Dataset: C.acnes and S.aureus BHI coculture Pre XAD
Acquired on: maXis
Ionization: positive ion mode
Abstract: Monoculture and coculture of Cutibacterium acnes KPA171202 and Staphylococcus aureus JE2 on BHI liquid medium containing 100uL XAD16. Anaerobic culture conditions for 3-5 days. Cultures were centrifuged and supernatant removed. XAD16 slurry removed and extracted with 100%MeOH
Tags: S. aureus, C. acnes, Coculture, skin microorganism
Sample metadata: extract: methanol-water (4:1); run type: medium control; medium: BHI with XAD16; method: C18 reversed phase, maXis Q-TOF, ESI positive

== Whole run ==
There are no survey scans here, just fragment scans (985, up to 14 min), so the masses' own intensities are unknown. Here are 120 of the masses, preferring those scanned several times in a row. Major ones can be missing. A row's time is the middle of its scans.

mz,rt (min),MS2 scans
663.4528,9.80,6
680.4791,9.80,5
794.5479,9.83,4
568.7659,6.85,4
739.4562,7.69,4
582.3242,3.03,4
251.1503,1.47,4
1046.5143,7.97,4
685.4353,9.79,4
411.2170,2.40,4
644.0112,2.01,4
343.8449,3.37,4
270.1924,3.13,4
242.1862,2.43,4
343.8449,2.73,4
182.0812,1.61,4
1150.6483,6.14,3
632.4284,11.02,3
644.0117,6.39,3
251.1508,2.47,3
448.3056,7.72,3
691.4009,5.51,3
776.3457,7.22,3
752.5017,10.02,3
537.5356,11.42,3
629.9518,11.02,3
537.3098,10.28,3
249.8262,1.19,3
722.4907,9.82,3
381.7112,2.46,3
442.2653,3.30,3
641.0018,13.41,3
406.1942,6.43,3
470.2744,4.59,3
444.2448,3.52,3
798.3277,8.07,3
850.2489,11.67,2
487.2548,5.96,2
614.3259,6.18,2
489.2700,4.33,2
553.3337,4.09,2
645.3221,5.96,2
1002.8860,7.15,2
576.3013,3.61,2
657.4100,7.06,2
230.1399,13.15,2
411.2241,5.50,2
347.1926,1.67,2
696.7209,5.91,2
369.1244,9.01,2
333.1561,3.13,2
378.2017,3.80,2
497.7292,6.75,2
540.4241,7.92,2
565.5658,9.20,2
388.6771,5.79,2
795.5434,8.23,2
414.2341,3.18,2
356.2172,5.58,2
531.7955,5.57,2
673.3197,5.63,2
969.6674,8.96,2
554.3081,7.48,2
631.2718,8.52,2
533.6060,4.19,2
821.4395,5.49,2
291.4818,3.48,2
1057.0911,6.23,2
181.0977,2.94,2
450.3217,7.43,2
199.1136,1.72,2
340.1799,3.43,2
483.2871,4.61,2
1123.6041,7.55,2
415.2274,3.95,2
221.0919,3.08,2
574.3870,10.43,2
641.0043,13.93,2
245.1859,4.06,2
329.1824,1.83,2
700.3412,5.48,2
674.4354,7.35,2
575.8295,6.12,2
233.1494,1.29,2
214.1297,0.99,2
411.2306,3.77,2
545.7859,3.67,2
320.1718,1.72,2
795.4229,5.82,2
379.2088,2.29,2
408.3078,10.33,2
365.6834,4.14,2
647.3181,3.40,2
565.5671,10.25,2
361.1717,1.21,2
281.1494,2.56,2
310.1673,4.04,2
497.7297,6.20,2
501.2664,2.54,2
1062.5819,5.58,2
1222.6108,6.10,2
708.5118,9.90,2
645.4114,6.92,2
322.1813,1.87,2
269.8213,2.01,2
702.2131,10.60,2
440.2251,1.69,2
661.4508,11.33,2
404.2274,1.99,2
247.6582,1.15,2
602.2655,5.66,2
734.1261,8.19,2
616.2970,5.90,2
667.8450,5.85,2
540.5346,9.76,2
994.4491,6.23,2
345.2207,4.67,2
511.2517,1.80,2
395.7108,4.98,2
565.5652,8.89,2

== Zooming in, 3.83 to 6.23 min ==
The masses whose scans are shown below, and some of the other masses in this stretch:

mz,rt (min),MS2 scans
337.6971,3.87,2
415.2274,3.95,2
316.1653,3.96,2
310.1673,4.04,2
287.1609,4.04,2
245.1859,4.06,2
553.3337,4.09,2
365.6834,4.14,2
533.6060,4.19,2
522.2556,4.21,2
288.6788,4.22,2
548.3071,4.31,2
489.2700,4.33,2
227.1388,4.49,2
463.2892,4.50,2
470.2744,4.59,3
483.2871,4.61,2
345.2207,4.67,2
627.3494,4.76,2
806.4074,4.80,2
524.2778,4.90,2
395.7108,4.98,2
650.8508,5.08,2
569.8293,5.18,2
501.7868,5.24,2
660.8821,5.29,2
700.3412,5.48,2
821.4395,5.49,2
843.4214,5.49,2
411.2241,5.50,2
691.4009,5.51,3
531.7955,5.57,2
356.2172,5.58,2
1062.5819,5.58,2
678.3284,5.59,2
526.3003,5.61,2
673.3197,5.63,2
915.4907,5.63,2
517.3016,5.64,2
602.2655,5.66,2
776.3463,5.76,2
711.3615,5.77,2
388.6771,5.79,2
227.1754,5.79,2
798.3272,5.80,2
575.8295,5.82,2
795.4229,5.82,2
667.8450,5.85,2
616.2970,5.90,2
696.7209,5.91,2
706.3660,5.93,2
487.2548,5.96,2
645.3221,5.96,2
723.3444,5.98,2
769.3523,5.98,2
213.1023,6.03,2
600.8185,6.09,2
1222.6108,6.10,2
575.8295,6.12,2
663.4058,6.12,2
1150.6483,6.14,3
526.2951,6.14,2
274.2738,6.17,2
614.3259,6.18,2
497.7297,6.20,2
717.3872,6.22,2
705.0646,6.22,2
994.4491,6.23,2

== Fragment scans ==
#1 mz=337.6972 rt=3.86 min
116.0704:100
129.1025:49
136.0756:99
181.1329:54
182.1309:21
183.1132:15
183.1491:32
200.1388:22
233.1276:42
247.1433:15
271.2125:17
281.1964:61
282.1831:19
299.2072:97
Small ions: 129.1025 C6H13N2O+, 116.0704 C5H10NO2+.

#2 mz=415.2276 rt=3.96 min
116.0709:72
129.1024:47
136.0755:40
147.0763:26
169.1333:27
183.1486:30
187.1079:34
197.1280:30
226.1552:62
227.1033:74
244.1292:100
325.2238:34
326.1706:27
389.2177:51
Small ions: 147.0763 C5H11N2O3+, 129.1024 C6H13N2O+, 116.0709 C5H10NO2+.

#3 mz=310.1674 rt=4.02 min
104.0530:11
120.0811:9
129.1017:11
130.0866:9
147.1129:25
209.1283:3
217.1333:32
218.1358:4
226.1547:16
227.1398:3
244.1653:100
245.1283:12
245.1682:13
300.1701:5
Small ions: 130.0866 C6H12NO2+, 120.0811 C8H10N+.

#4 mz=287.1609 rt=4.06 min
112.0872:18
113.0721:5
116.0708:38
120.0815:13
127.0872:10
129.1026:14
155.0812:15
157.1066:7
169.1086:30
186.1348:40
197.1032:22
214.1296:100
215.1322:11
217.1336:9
Small ions: 129.1026 C6H13N2O+, 127.0872 C6H11N2O+, 120.0815 C8H10N+, 116.0708 C5H10NO2+.

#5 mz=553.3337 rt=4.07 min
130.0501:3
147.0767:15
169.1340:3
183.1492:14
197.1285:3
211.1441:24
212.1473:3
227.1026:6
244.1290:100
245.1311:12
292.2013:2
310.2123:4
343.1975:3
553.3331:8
Tentatively CC(C)CC(N)C(=O)N1CCCC1C(=O)NC(C(=O)N1CCCC1C(=O)NC(CCC(N)=O)C(=O)O)C(C)C or a related isomer (C26H44N6O7, [M+H]+). Confidence 0.54.
Peaks: 147.0767 C5H11N2O3+; 183.1492 C10H19N2O+; 211.1441 C11H19N2O2+; 227.1026 C10H15N2O4+; 244.1290 C10H18N3O4+; 553.3331 precursor

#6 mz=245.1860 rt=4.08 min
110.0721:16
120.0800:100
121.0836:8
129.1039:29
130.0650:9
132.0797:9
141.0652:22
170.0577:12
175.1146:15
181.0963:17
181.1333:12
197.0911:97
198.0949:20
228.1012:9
Tentative composition C12H25N2O3+. The call may need more than this one scan. Much of the strong signal is not assigned to this ion.

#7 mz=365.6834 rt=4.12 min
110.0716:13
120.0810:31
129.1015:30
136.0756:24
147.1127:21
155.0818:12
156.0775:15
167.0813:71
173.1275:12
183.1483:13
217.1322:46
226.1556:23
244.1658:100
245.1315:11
Small ions: 155.0818 C7H11N2O2+, 147.1127 C6H15N2O2+, 120.0810 C8H10N+. Often a marker: 120.0810 (phenylalanine immonium); isomers are possible.

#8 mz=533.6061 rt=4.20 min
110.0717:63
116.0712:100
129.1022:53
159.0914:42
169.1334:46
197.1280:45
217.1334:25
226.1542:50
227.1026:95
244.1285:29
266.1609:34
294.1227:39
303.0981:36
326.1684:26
Small ions: 159.0914 C10H11N2+, 129.1022 C6H13N2O+, 116.0712 C5H10NO2+. Often a marker: 159.0914 (tryptophan immonium); isomers are possible.

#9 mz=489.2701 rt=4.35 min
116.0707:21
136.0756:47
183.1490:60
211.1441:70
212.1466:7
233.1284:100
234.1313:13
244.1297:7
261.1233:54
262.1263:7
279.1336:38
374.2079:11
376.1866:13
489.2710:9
Tentatively CC(C)CC(N)C(=O)N1CCCC1C(=O)NC(Cc1ccc(O)cc1)C(=O)N1CCCC1C(=O)O or a related isomer (C25H36N4O6, [M+H]+). Confidence 0.53. Likely class: Polypeptides.
Candidates for C25H36N4O6 [M+H]+, with the chance of each: CC(C)CC(N)C(=O)N1CCCC1C(=O)NC(Cc1ccc(O)cc1)C(=O)N1CCCC1C(=O)O 0.34; CCC(C)C(N)C(=O)N1CCCC1C(=O)NC(Cc1ccc(O)cc1)C(=O)N1CCCC1C(=O)O (in silico) 0.06; other 0.60
Peaks: 116.0707 C5H10NO2+; 136.0756 C8H10NO+; 183.1490 C10H19N2O+; 211.1441 C11H19N2O2+; 233.1284 C13H17N2O2+; 244.1297 C10H18N3O4+; 261.1233 C14H17N2O3+; 279.1336 C14H19N2O4+; 374.2079 C20H28N3O4+; 376.1866 C19H26N3O5+; 489.2710 precursor

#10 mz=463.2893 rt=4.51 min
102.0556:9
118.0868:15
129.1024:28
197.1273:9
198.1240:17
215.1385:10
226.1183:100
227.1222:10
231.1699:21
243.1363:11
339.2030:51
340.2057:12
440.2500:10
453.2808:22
Small ions: 129.1024 C6H13N2O+, 118.0868 C5H12NO2+, 102.0556 C4H8NO2+.

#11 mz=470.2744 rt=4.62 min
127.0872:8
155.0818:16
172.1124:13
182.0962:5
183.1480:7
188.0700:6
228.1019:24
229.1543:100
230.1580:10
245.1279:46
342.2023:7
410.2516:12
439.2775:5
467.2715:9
Small ions: 172.1124 C12H14N+, 127.0872 C6H11N2O+.

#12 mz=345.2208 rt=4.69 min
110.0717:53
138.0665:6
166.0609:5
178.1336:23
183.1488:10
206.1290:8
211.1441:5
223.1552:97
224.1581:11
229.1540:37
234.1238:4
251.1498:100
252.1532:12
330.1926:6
Likely magnesium adduct ion: MgC13H34N2O5Na+. Confidence 0.51.

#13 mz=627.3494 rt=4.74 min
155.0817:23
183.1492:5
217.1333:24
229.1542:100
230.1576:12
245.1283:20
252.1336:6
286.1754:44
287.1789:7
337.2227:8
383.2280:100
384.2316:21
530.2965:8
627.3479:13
Likely Isoleucine, L-prolyl-phenylalanyl-prolylglycyl-prolyl-, CCC(C)C(NC(=O)C1CCCN1C(=O)CNC(=O)C1CCCN1C(=O)C(Cc1ccccc1)NC(=O)C1CCCN1)C(=O)O or a close isomer (C32H46N6O7, [M+H]+). Confidence 0.71. Likely class: Polypeptides.
Peaks: 155.0817 C7H11N2O2+; 183.1492 C10H19N2O+; 217.1333 C13H17N2O+; 229.1542 C11H21N2O3+; 245.1283 C14H17N2O2+; 252.1336 C12H18N3O3+; 286.1754 C13H24N3O4+; 383.2280 C18H31N4O5+; 530.2965 C27H40N5O6+ (C5H7NO lost); 627.3479 precursor

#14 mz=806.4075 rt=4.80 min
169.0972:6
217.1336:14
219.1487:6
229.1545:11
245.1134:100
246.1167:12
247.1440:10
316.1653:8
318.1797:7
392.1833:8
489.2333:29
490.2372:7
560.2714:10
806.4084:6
Tentatively CC(NC(=O)C(NC(=O)C(N)Cc1ccccc1)C(C)C)C(=O)N1CCCC1C(=O)NC(Cc1ccccc1)C(=O)N1CCCC1C(=O)NC(CCC(=O)O)C(=O)O or a related isomer (C41H55N7O10, [M+H]+). Confidence 0.60. Likely class: Carboxylic acids and derivatives.
Peaks: 169.0972 C8H13N2O2+; 217.1336 C13H17N2O+; 219.1487 C13H19N2O+; 229.1545 C11H21N2O3+; 247.1440 C14H19N2O2+; 316.1653 C17H22N3O3+; 489.2333 C24H33N4O7+; 560.2714 C27H38N5O8+; 806.4084 precursor

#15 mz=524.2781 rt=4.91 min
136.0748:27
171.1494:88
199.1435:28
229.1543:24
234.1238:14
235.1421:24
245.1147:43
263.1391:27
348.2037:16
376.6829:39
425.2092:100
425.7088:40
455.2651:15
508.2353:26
Small ions: 171.1494 C9H19N2O+.

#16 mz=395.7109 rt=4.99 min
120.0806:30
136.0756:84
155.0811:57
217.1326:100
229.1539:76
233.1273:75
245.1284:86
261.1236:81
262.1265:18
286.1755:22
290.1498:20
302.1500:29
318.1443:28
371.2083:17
Small ions: 120.0806 C8H10N+. Often a marker: 120.0806 (phenylalanine immonium); isomers are possible.

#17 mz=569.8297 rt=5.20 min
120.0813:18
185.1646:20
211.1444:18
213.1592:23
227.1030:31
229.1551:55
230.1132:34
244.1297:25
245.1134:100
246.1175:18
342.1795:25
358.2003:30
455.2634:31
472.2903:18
Small ions: 120.0813 C8H10N+. Often a marker: 120.0813 (phenylalanine immonium); isomers are possible.

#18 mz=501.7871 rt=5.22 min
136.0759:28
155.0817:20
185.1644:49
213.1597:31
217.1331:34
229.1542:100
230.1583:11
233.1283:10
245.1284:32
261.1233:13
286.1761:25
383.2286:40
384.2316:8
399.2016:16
Small ions: 155.0817 C7H11N2O2+, 136.0759 C8H10NO+. Often a marker: 136.0759 (tyrosine immonium); isomers are possible.

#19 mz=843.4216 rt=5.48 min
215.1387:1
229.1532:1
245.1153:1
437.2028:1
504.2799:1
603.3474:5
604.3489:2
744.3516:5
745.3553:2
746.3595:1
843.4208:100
Likely formula C38H60N8O12 ([M+Na]+, ion C38H60N8NaO12+). Another ion of the same compound would help confirm this. Confidence 0.87.
Peaks: 215.1387 C10H19N2O3+; 744.3516 C33H51N7NaO11+ (C5H9NO lost); 843.4208 precursor

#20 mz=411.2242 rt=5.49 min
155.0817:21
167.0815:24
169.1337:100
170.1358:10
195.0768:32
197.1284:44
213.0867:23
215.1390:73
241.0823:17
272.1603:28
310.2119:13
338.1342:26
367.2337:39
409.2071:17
Precursor loses CO2 to 367.2337. Small ions: 169.1337 C9H17N2O+, 167.0815 C8H11N2O2+, 155.0817 C7H11N2O2+. Ranked ion formulas (unconfirmed): C19H31N4O6+ 0.11.

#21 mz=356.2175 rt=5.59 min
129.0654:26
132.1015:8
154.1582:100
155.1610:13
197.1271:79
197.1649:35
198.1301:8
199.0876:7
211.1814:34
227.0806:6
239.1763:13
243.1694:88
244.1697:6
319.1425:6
Tentative composition C17H30N3O5+. Confidence 0.66.
Peaks: 129.0654 C5H9N2O2+; 132.1015 C6H14NO2+; 154.1582 C10H20N+; 197.1649 C11H21N2O+; 211.1814 C12H23N2O+; 239.1763 C13H23N2O2+; 243.1694 C12H23N2O3+; 244.1697 C16H22NO+

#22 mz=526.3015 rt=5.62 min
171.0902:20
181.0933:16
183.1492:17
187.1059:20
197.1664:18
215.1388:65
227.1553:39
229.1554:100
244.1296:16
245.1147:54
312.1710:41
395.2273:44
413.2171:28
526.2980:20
No annotation.

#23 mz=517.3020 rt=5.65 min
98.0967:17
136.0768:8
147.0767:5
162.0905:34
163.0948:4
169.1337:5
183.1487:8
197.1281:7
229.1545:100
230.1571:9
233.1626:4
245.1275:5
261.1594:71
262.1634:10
Tentative composition C27H41N4O6+. Confidence 0.80.
Peaks: 98.0967 C6H12N+; 147.0767 C5H11N2O3+; 162.0905 C10H12NO+; 169.1337 C9H17N2O+; 183.1487 C10H19N2O+; 197.1281 C10H17N2O2+; 229.1545 C11H21N2O3+; 245.1275 C14H17N2O2+; 261.1594 C15H21N2O2+

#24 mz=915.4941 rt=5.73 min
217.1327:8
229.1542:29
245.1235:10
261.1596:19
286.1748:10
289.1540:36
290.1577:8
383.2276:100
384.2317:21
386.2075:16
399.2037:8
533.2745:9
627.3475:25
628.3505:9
Tentative composition C48H67N8O10+. This scan alone may not settle the call. Confidence 0.71.
Peaks: 217.1327 C13H17N2O+; 229.1542 C11H21N2O3+; 245.1235 C9H17N4O4+; 261.1596 C15H21N2O2+; 289.1540 C16H21N2O3+

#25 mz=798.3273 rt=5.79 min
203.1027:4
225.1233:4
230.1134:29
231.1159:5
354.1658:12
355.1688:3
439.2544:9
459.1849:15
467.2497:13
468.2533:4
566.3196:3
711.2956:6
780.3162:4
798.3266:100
Likely formula C35H49N7O13 ([M+Na]+, ion C35H49N7NaO13+). Confidence 0.89. Likely class: Polypeptides. Another ion of the same compound would help confirm this.
Peaks: 203.1027 C8H15N2O4+; 225.1233 C11H17N2O3+; 780.3162 C35H47N7NaO12+ (H2O lost); 798.3266 precursor

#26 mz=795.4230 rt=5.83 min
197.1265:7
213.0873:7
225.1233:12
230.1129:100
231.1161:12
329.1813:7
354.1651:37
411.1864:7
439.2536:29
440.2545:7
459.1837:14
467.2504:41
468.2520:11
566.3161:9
Likely formula C36H58N8O12 ([M+H]+, ion C36H59N8O12+). Confidence 0.79.
Candidates for C36H58N8O12 [M+H]+, with the chance of each: CCC(C)C(NC(=O)C(CCC(=O)O)NC(=O)C(CC(C)C)NC(=O)C1CCC(=O)N1)C(=O)NC(C(=O)N1CCCC1C(=O)NC(CC(N)=O)C(=O)O)C(C)C (in silico) 0.08; CCC(C)C(NC(=O)C1CCC(=O)N1)C(=O)NC(CCC(=O)O)C(=O)NC(C(=O)NC(C(=O)N1CCCC1C(=O)NC(CC(N)=O)C(=O)O)C(C)C)C(C)CC (in silico) 0.03; other 0.89
Peaks: 225.1233 C11H17N2O3+; 230.1129 C9H16N3O4+; 354.1651 C16H24N3O6+

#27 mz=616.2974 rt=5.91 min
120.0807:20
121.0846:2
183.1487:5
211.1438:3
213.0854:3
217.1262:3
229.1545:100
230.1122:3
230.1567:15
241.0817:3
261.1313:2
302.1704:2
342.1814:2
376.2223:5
Likely formula C30H41N5O9 ([M+H]+, ion C30H42N5O9+). Confidence 0.80.
Candidates for C30H41N5O9 [M+H]+, with the chance of each: CCC(C)C(NC(=O)C1CCCN1C(=O)C(Cc1ccccc1)NC(=O)C(CCC(=O)O)NC(=O)C1CCC(=O)N1)C(=O)O (in silico) 0.07; CC(C)CC(NC(=O)C1CCCN1C(=O)C(Cc1ccccc1)NC(=O)C(CCC(=O)O)NC(=O)C1CCC(=O)N1)C(=O)O (in silico) 0.04; other 0.89
Peaks: 120.0807 C8H10N+; 183.1487 C10H19N2O+; 229.1545 C11H21N2O3+; 376.2223 C20H30N3O4+

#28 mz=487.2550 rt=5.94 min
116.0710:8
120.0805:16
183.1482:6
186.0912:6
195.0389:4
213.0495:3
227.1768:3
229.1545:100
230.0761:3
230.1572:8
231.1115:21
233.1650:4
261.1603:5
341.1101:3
Likely formula C25H34N4O6 ([M+H]+, ion C25H35N4O6+). Confidence 0.87.
Candidates for C25H34N4O6 [M+H]+, with the chance of each: CC(C)CC(NC(=O)C1CCCN1C(=O)C(Cc1ccccc1)NC(=O)C1CCC(=O)N1)C(=O)O (in silico) 0.08; CCC(C)C(NC(=O)C1CCCN1C(=O)C(Cc1ccccc1)NC(=O)C1CCC(=O)N1)C(=O)O (in silico) 0.08; other 0.84
Peaks: 116.0710 C5H10NO2+; 120.0805 C8H10N+; 186.0912 C12H12NO+; 229.1545 C11H21N2O3+; 261.1603 C15H21N2O2+

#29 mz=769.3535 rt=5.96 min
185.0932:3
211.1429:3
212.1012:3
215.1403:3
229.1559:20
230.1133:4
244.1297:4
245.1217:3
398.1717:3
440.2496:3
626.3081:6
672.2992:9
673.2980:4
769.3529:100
Likely formula C39H50N6O9 ([M+Na]+, ion C39H50N6NaO9+). Confidence 0.87. Likely class: Polypeptides. Another ion of the same compound would help confirm this.
Peaks: 185.0932 C11H14NaO+; 211.1429 C9H17N5O+•; 212.1012 C7H15N3NaO3+; 215.1403 C13H20NaO+; 230.1133 C9H16N3O4+; 245.1217 C7H18N4NaO4+; 769.3529 precursor

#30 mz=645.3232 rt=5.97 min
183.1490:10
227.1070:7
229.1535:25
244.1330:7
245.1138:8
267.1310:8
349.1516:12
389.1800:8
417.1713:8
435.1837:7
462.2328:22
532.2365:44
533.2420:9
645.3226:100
Likely formula C29H46N6O9 ([M+Na]+, ion C29H46N6NaO9+). This scan alone may not settle the call. Confidence 0.80.
Peaks: 183.1490 C10H19N2O+; 227.1070 C15H15O2+; 244.1330 C15H18NO2+; 532.2365 C23H35N5NaO8+

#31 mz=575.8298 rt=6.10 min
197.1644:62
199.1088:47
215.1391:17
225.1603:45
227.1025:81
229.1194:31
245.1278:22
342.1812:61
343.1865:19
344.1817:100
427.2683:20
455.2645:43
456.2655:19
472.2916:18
No confident match or formula.

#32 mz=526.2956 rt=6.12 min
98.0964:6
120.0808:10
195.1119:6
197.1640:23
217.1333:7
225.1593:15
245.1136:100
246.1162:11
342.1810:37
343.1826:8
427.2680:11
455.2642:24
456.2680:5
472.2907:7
Small ions: 120.0808 C8H10N+, 98.0964 C6H12N+.

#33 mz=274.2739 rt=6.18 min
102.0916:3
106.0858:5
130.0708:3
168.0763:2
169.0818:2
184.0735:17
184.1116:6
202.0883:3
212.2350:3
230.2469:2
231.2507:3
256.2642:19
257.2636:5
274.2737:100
Precursor loses H2O to 256.2642. Small ions: 106.0858 C4H12NO2+, 102.0916 C5H12NO+.

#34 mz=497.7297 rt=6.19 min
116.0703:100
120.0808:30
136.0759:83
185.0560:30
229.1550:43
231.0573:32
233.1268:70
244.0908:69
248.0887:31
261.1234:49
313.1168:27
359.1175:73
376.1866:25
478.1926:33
Small ions: 136.0759 C8H10NO+, 120.0808 C8H10N+, 116.0703 C5H10NO2+. Often a marker: 136.0759 (tyrosine immonium), 120.0808 (phenylalanine immonium); isomers are possible.

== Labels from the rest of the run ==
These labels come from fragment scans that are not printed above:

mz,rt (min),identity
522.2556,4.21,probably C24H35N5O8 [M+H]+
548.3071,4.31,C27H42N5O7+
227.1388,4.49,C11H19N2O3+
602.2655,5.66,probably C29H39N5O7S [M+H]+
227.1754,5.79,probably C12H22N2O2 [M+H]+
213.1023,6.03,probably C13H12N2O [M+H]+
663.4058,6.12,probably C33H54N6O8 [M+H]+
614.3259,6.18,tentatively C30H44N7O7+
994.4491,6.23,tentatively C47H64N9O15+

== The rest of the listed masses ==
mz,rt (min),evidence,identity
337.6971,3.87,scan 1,no label
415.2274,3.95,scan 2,no label
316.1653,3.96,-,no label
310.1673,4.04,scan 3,no label
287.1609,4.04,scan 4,no label
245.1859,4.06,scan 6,tentatively C12H25N2O3+ (the spectrum may be mixed)
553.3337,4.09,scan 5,"tentatively CC(C)CC(N)C(=O)N1CCCC1C(=O)NC(C(=O)N1CCCC1C(=O)NC(CCC(N)=O)C(=O)O)C(C)C or an isomer, C26H44N6O7 [M+H]+"
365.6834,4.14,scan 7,no label
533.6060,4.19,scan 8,no label
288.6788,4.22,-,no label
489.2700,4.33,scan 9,"tentatively CC(C)CC(N)C(=O)N1CCCC1C(=O)NC(Cc1ccc(O)cc1)C(=O)N1CCCC1C(=O)O or an isomer, C25H36N4O6 [M+H]+"
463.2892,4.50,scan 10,no label
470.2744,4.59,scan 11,no label
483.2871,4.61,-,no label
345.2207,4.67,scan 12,probably a magnesium adduct ion
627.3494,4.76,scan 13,"likely Isoleucine, L-prolyl-phenylalanyl-prolylglycyl-prolyl- or an isomer, C32H46N6O7 [M+H]+"
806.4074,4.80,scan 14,"tentatively CC(NC(=O)C(NC(=O)C(N)Cc1ccccc1)C(C)C)C(=O)N1CCCC1C(=O)NC(Cc1ccccc1)C(=O)N1CCCC1C(=O)NC(CCC(=O)O)C(=O)O or an isomer, C41H55N7O10 [M+H]+"
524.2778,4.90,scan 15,no label
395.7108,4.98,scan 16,no label
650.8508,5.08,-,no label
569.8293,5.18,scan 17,no label
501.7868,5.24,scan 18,no label
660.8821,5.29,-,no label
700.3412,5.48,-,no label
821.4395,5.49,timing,probably [M+H]+ of the molecule that gives 843.4214 (C38H60N8O12)
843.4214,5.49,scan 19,probably C38H60N8O12 [M+Na]+
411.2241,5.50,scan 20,no label
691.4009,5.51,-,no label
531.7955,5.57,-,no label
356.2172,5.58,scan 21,tentatively C17H30N3O5+
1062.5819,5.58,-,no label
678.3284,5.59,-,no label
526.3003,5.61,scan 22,no label
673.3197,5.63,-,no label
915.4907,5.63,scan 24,tentatively C48H67N8O10+
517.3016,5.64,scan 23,tentatively C27H41N4O6+
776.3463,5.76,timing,probably [M+H]+ of the molecule that gives 798.3272 (C35H49N7O13)
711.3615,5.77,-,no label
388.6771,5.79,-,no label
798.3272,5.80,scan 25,probably C35H49N7O13 [M+Na]+
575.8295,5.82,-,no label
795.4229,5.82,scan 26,probably C36H58N8O12 [M+H]+
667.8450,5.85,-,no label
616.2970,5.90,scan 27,probably C30H41N5O9 [M+H]+
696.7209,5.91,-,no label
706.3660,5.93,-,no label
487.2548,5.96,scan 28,probably C25H34N4O6 [M+H]+
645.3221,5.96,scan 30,probably C29H46N6O9 [M+Na]+
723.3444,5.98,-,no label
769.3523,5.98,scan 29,probably C39H50N6O9 [M+Na]+
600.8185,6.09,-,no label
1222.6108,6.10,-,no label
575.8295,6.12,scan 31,no label
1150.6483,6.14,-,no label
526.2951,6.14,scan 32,no label
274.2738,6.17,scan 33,no label
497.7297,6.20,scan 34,no label
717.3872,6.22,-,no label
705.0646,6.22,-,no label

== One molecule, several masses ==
- At 5.49 min, 2 masses probably come from one molecule, C38H60N8O12: 843.4214 [M+Na]+ and 821.4395 [M+H]+.
- At 5.80 min, 2 masses probably come from one molecule, C35H49N7O13: 798.3272 [M+Na]+ and 776.3463 [M+H]+.